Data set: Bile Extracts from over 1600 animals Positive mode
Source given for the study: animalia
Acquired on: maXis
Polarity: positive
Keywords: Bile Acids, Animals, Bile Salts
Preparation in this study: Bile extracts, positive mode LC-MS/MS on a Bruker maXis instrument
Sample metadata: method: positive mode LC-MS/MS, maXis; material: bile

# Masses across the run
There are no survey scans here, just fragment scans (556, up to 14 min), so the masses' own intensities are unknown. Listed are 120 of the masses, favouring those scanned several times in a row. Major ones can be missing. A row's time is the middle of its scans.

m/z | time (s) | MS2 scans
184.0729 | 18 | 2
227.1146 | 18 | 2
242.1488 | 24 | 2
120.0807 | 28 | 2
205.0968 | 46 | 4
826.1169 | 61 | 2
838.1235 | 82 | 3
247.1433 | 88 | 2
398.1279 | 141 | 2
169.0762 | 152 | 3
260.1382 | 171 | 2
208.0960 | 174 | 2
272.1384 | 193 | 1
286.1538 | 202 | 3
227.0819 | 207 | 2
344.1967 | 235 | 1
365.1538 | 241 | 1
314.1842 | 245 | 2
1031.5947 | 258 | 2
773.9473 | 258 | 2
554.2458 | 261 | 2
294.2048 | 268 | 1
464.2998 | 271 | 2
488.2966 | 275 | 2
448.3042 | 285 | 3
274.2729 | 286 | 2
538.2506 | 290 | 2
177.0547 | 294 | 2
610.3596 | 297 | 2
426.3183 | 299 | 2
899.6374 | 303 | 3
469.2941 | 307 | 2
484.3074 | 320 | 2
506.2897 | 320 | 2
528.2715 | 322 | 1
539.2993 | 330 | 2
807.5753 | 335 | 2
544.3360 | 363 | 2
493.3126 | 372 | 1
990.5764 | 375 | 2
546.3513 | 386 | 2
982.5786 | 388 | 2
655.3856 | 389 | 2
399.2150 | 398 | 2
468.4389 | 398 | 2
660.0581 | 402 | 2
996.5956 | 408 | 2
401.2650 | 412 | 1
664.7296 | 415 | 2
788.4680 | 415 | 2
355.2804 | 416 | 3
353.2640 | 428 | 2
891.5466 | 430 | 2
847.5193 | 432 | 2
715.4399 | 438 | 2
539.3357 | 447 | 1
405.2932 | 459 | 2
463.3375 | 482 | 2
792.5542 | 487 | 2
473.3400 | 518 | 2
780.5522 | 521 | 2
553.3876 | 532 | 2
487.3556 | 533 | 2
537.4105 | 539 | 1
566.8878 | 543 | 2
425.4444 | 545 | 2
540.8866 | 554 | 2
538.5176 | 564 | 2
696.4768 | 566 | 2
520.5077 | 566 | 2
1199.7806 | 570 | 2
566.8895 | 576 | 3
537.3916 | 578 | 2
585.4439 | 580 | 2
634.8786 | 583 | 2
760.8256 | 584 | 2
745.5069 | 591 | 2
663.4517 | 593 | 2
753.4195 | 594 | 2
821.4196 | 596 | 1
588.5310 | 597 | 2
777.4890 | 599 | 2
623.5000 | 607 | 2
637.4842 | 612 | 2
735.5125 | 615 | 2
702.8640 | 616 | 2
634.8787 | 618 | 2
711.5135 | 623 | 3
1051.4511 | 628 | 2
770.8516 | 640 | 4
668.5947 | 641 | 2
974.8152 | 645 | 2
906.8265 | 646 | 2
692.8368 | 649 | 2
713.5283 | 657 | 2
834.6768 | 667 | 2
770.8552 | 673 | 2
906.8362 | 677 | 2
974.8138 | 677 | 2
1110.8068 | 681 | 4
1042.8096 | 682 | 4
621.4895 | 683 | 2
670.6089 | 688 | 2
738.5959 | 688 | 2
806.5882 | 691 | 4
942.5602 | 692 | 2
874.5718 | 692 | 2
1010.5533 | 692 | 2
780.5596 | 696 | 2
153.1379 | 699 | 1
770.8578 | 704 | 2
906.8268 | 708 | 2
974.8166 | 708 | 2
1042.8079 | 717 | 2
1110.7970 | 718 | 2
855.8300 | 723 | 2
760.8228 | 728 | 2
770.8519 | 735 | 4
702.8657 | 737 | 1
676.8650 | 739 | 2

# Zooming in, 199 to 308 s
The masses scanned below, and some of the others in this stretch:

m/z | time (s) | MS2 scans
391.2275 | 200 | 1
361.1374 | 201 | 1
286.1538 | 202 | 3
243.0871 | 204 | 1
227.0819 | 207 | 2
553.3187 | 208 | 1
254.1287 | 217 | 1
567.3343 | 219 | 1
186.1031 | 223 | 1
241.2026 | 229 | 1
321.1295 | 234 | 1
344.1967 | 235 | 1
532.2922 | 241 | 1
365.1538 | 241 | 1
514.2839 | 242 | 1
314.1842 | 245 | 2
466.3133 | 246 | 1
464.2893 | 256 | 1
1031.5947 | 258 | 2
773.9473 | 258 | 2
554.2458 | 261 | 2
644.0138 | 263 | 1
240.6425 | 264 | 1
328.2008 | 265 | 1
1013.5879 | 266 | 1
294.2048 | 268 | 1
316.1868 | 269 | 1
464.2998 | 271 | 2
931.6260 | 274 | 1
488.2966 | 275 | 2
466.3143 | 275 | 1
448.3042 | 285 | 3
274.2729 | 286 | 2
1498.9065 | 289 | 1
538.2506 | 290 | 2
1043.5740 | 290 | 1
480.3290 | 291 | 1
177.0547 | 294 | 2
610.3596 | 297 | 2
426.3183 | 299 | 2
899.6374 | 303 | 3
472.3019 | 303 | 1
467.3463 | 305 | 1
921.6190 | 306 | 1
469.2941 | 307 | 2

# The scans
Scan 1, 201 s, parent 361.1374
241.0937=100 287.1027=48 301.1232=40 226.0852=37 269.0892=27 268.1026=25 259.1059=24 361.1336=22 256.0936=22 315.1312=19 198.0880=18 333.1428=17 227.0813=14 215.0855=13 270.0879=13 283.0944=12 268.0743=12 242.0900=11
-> Ion formula probably C18H21N2O6+. Estimated probability 0.52.
Fragment ions: 215.0855 = C17H11+; 226.0852 = C14H12NO2+; 227.0813 = C13H11N2O2+; 259.1059 = C14H15N2O3+; 287.1027 = C15H15N2O4+ loss of C3H6O2; 315.1312 = C17H19N2O4+ loss of CH2O2; 333.1428 = C17H21N2O5+ loss of CO

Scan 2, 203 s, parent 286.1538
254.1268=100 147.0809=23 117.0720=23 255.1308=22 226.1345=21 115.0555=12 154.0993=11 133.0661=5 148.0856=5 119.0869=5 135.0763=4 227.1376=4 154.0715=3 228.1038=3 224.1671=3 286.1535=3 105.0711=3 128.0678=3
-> Ion formula probably C16H20N3O2+. This scan alone may not settle the call. Estimated probability 0.70.
Fragment ions: 115.0555 = C9H7+; 119.0869 = C9H11+; 133.0661 = C9H9O+; 147.0809 = C10H11O+; 226.1345 = C14H16N3+ loss of C2H4O2; 254.1268 = C15H16N3O+ loss of CH4O; 286.1535 = precursor

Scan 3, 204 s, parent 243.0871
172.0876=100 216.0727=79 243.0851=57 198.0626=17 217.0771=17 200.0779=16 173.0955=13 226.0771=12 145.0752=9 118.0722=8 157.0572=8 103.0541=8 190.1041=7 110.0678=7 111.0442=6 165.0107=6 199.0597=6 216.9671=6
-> [M+H]+ of C12H10N4O2; best candidate, uncertain: lumichrome, Cc1cc2nc3[nH]c(=O)[nH]c(=O)c3nc2cc1C.

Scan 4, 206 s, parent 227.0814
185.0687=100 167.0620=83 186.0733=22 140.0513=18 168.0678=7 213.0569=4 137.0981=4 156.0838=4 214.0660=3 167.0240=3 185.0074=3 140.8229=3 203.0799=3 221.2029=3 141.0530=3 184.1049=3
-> The ion is C13H11N2O2+. This scan alone may not settle the call. Much of the strong signal is not assigned to this ion.

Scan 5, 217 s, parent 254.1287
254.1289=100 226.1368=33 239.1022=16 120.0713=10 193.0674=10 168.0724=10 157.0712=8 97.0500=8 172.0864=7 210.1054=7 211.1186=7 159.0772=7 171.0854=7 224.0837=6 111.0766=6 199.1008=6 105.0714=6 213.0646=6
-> Ion formula probably C15H16N3O+.

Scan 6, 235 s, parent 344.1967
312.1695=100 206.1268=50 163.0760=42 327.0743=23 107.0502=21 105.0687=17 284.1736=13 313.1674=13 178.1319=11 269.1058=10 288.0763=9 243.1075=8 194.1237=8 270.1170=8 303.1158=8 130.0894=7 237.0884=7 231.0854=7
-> Precursor loses CH4O to 312.1695. Tentative formulas, best first: C19H26N3O3+ 0.32.

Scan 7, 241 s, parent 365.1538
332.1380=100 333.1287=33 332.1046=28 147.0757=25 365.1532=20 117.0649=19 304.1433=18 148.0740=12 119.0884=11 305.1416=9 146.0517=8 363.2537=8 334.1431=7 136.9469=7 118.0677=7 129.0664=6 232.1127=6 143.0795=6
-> Precursor loses CH4O to 333.1287. By mass alone: 117.0649 C4H9N2O2+.

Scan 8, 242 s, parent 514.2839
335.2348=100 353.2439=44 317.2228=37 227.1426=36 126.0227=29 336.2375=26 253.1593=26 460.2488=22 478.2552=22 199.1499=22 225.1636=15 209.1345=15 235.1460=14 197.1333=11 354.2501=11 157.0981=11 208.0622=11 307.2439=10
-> [M+H]+ of C26H43NO7S; best candidate, uncertain: 7-oxo-taurodeoxycholate, CC(CCC(=O)NCCS(=O)(=O)O)C1CCC2C3C(=O)CC4CC(O)CCC4(C)C3CC(O)C12C. Estimated probability 0.69. Likely class: Steroids and steroid derivatives.
Fragment ions: 126.0227 = C2H8NO3S+; 197.1333 = C15H17+; 209.1345 = C13H21S+; 225.1636 = C17H21+; 227.1426 = C16H19O+; 235.1460 = C18H19+; 253.1593 = C18H21O+; 335.2348 = C24H31O+
Structure candidates for C26H43NO7S [M+H]+, most likely first: 7-oxo-taurodeoxycholate, CC(CCC(=O)NCCS(=O)(=O)O)C1CCC2C3C(=O)CC4CC(O)CCC4(C)C3CC(O)C12C 0.69; none of these 0.31

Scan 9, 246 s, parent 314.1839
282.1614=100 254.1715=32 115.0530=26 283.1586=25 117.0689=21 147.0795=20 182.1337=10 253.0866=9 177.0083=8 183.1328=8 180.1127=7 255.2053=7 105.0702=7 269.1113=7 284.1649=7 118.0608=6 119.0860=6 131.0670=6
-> By mass alone: 119.0860 C9H11+, 105.0702 C8H9+.

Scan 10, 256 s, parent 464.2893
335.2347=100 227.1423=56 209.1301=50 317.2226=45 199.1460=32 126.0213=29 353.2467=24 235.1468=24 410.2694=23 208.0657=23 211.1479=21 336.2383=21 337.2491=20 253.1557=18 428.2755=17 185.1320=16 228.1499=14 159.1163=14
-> Unknown.

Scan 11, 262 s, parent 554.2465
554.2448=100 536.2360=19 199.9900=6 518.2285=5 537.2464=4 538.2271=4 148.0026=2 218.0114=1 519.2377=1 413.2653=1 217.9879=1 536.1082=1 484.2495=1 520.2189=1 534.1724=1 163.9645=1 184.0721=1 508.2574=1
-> Precursor loses H2O to 536.2360, 2 H2O to 518.2285. Tentative formulas, best first: C25H42NNaO9P+ 0.30.

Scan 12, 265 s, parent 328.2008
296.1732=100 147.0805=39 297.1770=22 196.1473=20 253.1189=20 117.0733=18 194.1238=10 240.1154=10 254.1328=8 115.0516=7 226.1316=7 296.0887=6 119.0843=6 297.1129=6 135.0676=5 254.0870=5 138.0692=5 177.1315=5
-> Precursor loses CH4O to 296.1732. Tentative formulas, best first: C19H26N3O2+ 0.57. If right, neutral C19H25N3O2, [M+H]+. Assuming C19H26N3O2+: fragment formulas: 296.1732 C18H22N3O+, 226.1316 C14H16N3+, 147.0805 C10H11O+, 119.0843 C9H11+, 115.0516 C4H7N2O2+.

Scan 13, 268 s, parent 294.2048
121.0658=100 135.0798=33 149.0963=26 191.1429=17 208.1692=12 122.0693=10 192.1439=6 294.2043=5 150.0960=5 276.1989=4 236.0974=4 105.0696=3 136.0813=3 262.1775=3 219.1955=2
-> Formula C17H27NO3, ion [M+H]+. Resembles Embutramide (CCC(CC)(CNC(=O)CCCO)c1cccc(OC)c1) but not peak for peak; possibly an isomer.
Fragment ions: 105.0696 = C8H9+; 121.0658 = C8H9O+; 135.0798 = C9H11O+; 149.0963 = C10H13O+; 191.1429 = C13H19O+; 208.1692 = C13H22NO+ loss of C4H6O2; 294.2043 = precursor

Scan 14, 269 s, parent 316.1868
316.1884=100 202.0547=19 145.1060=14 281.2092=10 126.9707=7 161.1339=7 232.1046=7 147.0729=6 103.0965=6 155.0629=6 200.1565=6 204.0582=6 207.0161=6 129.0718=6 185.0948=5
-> Appears at about the same time as scan 13, and the two masses fit one molecule, C17H27NO3, as [M+H]+ there and [M+Na]+ here. The ion is then C17H27NNaO3+.

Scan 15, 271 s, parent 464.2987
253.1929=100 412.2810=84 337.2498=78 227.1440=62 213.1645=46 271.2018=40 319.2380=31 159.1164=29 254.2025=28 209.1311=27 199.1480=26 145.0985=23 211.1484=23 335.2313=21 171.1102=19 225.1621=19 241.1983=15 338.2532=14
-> Ion formula probably C26H42NO6+. Estimated probability 0.89. Likely class: Steroids and steroid derivatives.
Fragment ions: 159.1164 = C12H15+; 199.1480 = C15H19+; 209.1311 = C16H17+; 211.1484 = C16H19+; 213.1645 = C16H21+; 225.1621 = C17H21+; 227.1440 = C16H19O+; 253.1929 = C19H25+; 337.2498 = C24H33O+

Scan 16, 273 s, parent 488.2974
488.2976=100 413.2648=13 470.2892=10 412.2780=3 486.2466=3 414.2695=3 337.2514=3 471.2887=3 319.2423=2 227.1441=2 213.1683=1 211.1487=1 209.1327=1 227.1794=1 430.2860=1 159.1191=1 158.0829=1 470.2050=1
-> [M+Na]+ of C26H43NO6; best candidate, uncertain: glycocholic acid, CC(CCC(=O)NCC(=O)O)C1CCC2C3C(O)CC4CC(O)CCC4(C)C3CC(O)C12C. Estimated probability 0.62. Likely class: Steroids and steroid derivatives.
Fragment ions: 209.1327 = C16H17+; 211.1487 = C16H19+; 227.1441 = C16H19O+; 227.1794 = C17H23+; 413.2648 = C24H38NaO4+ loss of C2H5NO2; 470.2892 = C26H41NNaO5+ loss of H2O; 488.2976 = precursor
Structure candidates for C26H43NO6 [M+Na]+, most likely first: glycocholic acid, CC(CCC(=O)NCC(=O)O)C1CCC2C3C(O)CC4CC(O)CCC4(C)C3CC(O)C12C 0.62; CC(CCC(=O)NCC(=O)O)C1CCC2C3(O)CCC4CC(O)CCC4(C)C3CC(O)C12C 0.04; none of these 0.34

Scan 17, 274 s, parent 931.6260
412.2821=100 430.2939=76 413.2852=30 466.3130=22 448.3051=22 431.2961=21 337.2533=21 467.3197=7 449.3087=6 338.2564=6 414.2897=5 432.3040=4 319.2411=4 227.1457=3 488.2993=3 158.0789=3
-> Elutes with scan 16, and together they fit one molecule, C26H43NO6, as [M+Na]+ there and [2M+H]+ here. So this ion is probably C52H87N2O12+.
Fragment ions: 337.2533 = C24H33O+; 412.2821 = C26H38NO3+; 430.2939 = C26H40NO4+; 448.3051 = C26H42NO5+; 467.3197 = C23H47O9+

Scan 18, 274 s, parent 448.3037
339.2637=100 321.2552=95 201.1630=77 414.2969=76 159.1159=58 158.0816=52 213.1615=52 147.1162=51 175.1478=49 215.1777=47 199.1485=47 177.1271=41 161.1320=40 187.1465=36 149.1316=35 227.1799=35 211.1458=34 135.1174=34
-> The ion is C26H42NO5+. Estimated probability 0.99. Likely class: Steroids and steroid derivatives.
Fragment ions: 135.1174 = C10H15+; 147.1162 = C11H15+; 149.1316 = C11H17+; 158.0816 = C7H12NO3+; 159.1159 = C12H15+; 161.1320 = C12H17+; 175.1478 = C13H19+; 177.1271 = C12H17O+; 187.1465 = C14H19+; 199.1485 = C15H19+; 201.1630 = C15H21+; 215.1777 = C16H23+; 227.1799 = C17H23+; 321.2552 = C24H33+

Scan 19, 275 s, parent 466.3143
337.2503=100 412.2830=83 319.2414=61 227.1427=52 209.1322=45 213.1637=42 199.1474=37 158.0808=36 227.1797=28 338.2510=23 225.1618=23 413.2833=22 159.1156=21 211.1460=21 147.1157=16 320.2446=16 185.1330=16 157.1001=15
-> Elutes with scan 16, and together they fit one molecule, C26H43NO6, as [M+Na]+ there and [M+H]+ here. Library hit: glycocholic acid; C26H43NO6; [M+H]+; CC(CCC(=O)NCC(=O)O)C1CCC2C3C(O)CC4CC(O)CCC4(C)C3CC(O)C12C. Belongs to Lipids and lipid-like molecules > Steroids and steroid derivatives.
Fragment ions: 147.1157 = C11H15+; 157.1001 = C12H13+; 158.0808 = C7H12NO3+; 159.1156 = C12H15+; 185.1330 = C14H17+; 199.1474 = C15H19+; 209.1322 = C16H17+; 211.1460 = C16H19+; 213.1637 = C16H21+; 225.1618 = C17H21+; 227.1427 = C16H19O+; 227.1797 = C17H23+; 319.2414 = C24H31+; 337.2503 = C24H33O+; 412.2830 = C26H38NO3+ loss of 3 H2O

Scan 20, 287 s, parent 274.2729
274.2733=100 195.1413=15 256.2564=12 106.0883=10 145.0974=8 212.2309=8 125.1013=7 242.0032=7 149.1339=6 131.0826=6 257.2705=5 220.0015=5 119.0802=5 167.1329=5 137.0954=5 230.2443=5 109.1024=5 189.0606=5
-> The ion is C16H36NO2+. This scan alone may not settle the call.

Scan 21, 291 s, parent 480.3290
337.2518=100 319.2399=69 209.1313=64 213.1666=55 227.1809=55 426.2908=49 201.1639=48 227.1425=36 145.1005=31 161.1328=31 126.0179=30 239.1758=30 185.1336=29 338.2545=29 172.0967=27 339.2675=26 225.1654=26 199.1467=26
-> Ion C27H46NO6+, likely [M+H]+ of C27H45NO6; structure open. This scan alone may not settle the call. Estimated probability 0.92.
Fragment ions: 126.0179 = C5H4NO3+; 145.1005 = C11H13+; 161.1328 = C12H17+; 172.0967 = C8H14NO3+; 185.1336 = C14H17+; 199.1467 = C15H19+; 201.1639 = C15H21+; 209.1313 = C16H17+; 225.1654 = C17H21+; 227.1425 = C16H19O+; 227.1809 = C17H23+; 319.2399 = C24H31+; 337.2518 = C24H33O+; 339.2675 = C24H35O+
Structure candidates for C27H45NO6 [M+H]+, most likely first: COC1CCC2(C)C(C1)CC(O)C1C2CC(O)C2(C)C(C(C)CCC(=O)NCC(=O)O)CCC12 0.19; COC1CC2CC(O)CCC2(C)C2CC(O)C3(C)C(C(C)CCC(=O)NCC(=O)O)CCC3C12 0.18; COC1CC2C(C(O)CC3CC(O)CCC32C)C2CCC(C(C)CCC(=O)NCC(=O)O)C12C 0.06; CC(CCC(=O)NCCC(=O)O)C1CCC2C3C(O)CC4CC(O)CCC4(C)C3CC(O)C12C 0.06; none of these 0.51

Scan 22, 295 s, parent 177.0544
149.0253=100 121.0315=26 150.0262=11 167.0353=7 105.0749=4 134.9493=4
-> The ion is C10H9O3+. This scan alone may not settle the call. Much of the strong signal is not assigned to this ion.

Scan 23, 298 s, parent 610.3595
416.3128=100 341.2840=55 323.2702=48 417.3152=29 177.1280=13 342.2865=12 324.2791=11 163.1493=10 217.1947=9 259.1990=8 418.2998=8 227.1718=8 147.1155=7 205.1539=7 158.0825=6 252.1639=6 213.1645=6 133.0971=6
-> The ion is C32H52NO10+. Estimated probability 1.00. Likely class: Steroids and steroid derivatives.
Fragment ions: 147.1155 = C11H15+; 158.0825 = C7H12NO3+; 163.1493 = C12H19+; 177.1280 = C12H17O+; 213.1645 = C16H21+; 217.1947 = C16H25+; 323.2702 = C24H35+; 341.2840 = C24H37O+

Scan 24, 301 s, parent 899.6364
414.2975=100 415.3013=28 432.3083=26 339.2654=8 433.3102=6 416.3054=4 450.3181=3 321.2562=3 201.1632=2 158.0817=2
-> The ion is C52H87N2O10+. This scan alone may not settle the call. Estimated probability 0.97.
Fragment ions: 432.3083 = C26H42NO4+

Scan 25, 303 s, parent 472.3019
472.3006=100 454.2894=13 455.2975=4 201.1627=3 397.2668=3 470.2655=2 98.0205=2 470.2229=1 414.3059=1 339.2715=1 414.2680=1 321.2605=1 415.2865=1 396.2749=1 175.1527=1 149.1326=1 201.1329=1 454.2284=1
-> Glycoursodeoxycholic acid, CC(CCC(=O)NCC(=O)O)C1CCC2C3C(O)CC4CC(O)CCC4(C)C3CCC12C or a close isomer (C26H43NO5, [M+Na]+). Estimated probability 0.93. Likely class: Steroids and steroid derivatives.
Fragment ions: 98.0205 = C2H5NNaO2+; 149.1326 = C11H17+; 415.2865 = C26H39O4+; 454.2894 = C26H41NNaO4+ loss of H2O; 472.3006 = precursor
Structure candidates for C26H43NO5 [M+Na]+, most likely first: Glycoursodeoxycholic acid, CC(CCC(=O)NCC(=O)O)C1CCC2C3C(O)CC4CC(O)CCC4(C)C3CCC12C 0.48; Glycohyodeoxycholic acid, CC(CCC(=O)NCC(=O)O)C1CCC2C3CC(O)C4CC(O)CCC4(C)C3CCC12C 0.12; glycodeoxycholic acid, CC(CCC(=O)NCC(=O)O)C1CCC2C3CCC4CC(O)CCC4(C)C3CC(O)C12C 0.11; none of these 0.29

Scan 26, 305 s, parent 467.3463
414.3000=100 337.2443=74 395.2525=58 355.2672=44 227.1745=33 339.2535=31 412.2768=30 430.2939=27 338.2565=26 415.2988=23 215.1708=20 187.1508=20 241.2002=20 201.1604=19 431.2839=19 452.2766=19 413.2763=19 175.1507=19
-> Elutes with scan 25, and together they fit one molecule, C26H43NO5, as [M+Na]+ there and [M+NH4]+ here. So this ion is probably C26H47N2O5+.
Fragment ions: 201.1604 = C10H21N2O2+; 227.1745 = C12H23N2O2+; 339.2535 = C20H35O4+; 395.2525 = C21H35N2O5+ loss of C5H12; 414.3000 = C26H40NO3+ loss of 2 H2O + NH3; 415.2988 = C25H39N2O3+

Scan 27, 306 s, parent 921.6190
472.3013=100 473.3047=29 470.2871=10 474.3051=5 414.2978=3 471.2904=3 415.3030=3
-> Elutes with scan 25, and together they fit one molecule, C26H43NO5, as [M+Na]+ there and [2M+Na]+ here. That would make the ion C52H86N2NaO10+.

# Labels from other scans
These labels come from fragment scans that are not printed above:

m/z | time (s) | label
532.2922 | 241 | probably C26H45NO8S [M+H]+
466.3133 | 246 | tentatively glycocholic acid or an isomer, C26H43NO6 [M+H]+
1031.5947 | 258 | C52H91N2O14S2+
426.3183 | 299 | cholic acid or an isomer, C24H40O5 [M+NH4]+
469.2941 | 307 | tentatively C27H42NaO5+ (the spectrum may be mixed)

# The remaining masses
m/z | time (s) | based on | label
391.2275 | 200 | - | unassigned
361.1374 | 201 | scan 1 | tentatively C18H21N2O6+
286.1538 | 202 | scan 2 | tentatively C16H20N3O2+
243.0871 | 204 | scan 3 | tentatively lumichrome, C12H10N4O2 [M+H]+
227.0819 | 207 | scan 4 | probably C13H11N2O2+ (the spectrum may be mixed)
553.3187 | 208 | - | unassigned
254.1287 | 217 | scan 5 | tentatively C15H16N3O+
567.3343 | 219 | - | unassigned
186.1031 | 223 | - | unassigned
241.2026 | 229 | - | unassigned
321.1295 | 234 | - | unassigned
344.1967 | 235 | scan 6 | unassigned
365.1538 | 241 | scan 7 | unassigned
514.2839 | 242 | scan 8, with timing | tentatively 7-oxo-taurodeoxycholate, C26H43NO7S [M+H]+, though it may just be [M+H-H2O]+ of the molecule that gives 532.2922 (C26H45NO8S)
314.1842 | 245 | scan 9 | unassigned
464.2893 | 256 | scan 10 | unassigned
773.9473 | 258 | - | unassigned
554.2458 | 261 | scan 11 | unassigned
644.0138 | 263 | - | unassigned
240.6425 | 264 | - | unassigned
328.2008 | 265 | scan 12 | unassigned
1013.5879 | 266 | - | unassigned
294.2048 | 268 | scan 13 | tentatively Embutramide or an isomer, C17H27NO3 [M+H]+
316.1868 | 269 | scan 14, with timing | probably [M+Na]+ of the molecule that gives 294.2048 (tentatively Embutramide or an isomer)
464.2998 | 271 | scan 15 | tentatively C26H42NO6+
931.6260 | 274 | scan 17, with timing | probably [2M+H]+ of the molecule that gives 466.3143 (putatively glycocholic acid)
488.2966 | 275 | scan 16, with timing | probably [M+Na]+ of the molecule that gives 466.3143 (putatively glycocholic acid)
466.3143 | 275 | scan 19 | putatively glycocholic acid, C26H43NO6 [M+H]+
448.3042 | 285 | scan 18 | C26H42NO5+
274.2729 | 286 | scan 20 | probably C16H36NO2+
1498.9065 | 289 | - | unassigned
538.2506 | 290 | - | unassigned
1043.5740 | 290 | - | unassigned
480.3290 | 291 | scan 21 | probably C27H45NO6 [M+H]+
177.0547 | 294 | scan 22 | probably C10H9O3+ (the spectrum may be mixed)
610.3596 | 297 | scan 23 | C32H52NO10+
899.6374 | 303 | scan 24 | probably C52H87N2O10+
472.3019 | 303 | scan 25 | Glycoursodeoxycholic acid or an isomer, C26H43NO5 [M+Na]+
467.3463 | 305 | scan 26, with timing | probably [M+NH4]+ of the molecule that gives 472.3019 (Glycoursodeoxycholic acid or an isomer)
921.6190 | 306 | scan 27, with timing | probably [2M+Na]+ of the molecule that gives 472.3019 (Glycoursodeoxycholic acid or an isomer)

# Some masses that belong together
- At 268 s, 2 masses probably come from one molecule, tentatively Embutramide or an isomer (C17H27NO3): 294.2048 [M+H]+ and 316.1868 [M+Na]+.
- At 275 s, 3 masses probably come from one molecule, putatively glycocholic acid (C26H43NO6): 466.3143 [M+H]+, 488.2966 [M+Na]+ and 931.6260 [2M+H]+.
- At 303 s, 3 masses probably come from one molecule, Glycoursodeoxycholic acid or an isomer (C26H43NO5): 472.3019 [M+Na]+, 467.3463 [M+NH4]+ and 921.6190 [2M+Na]+.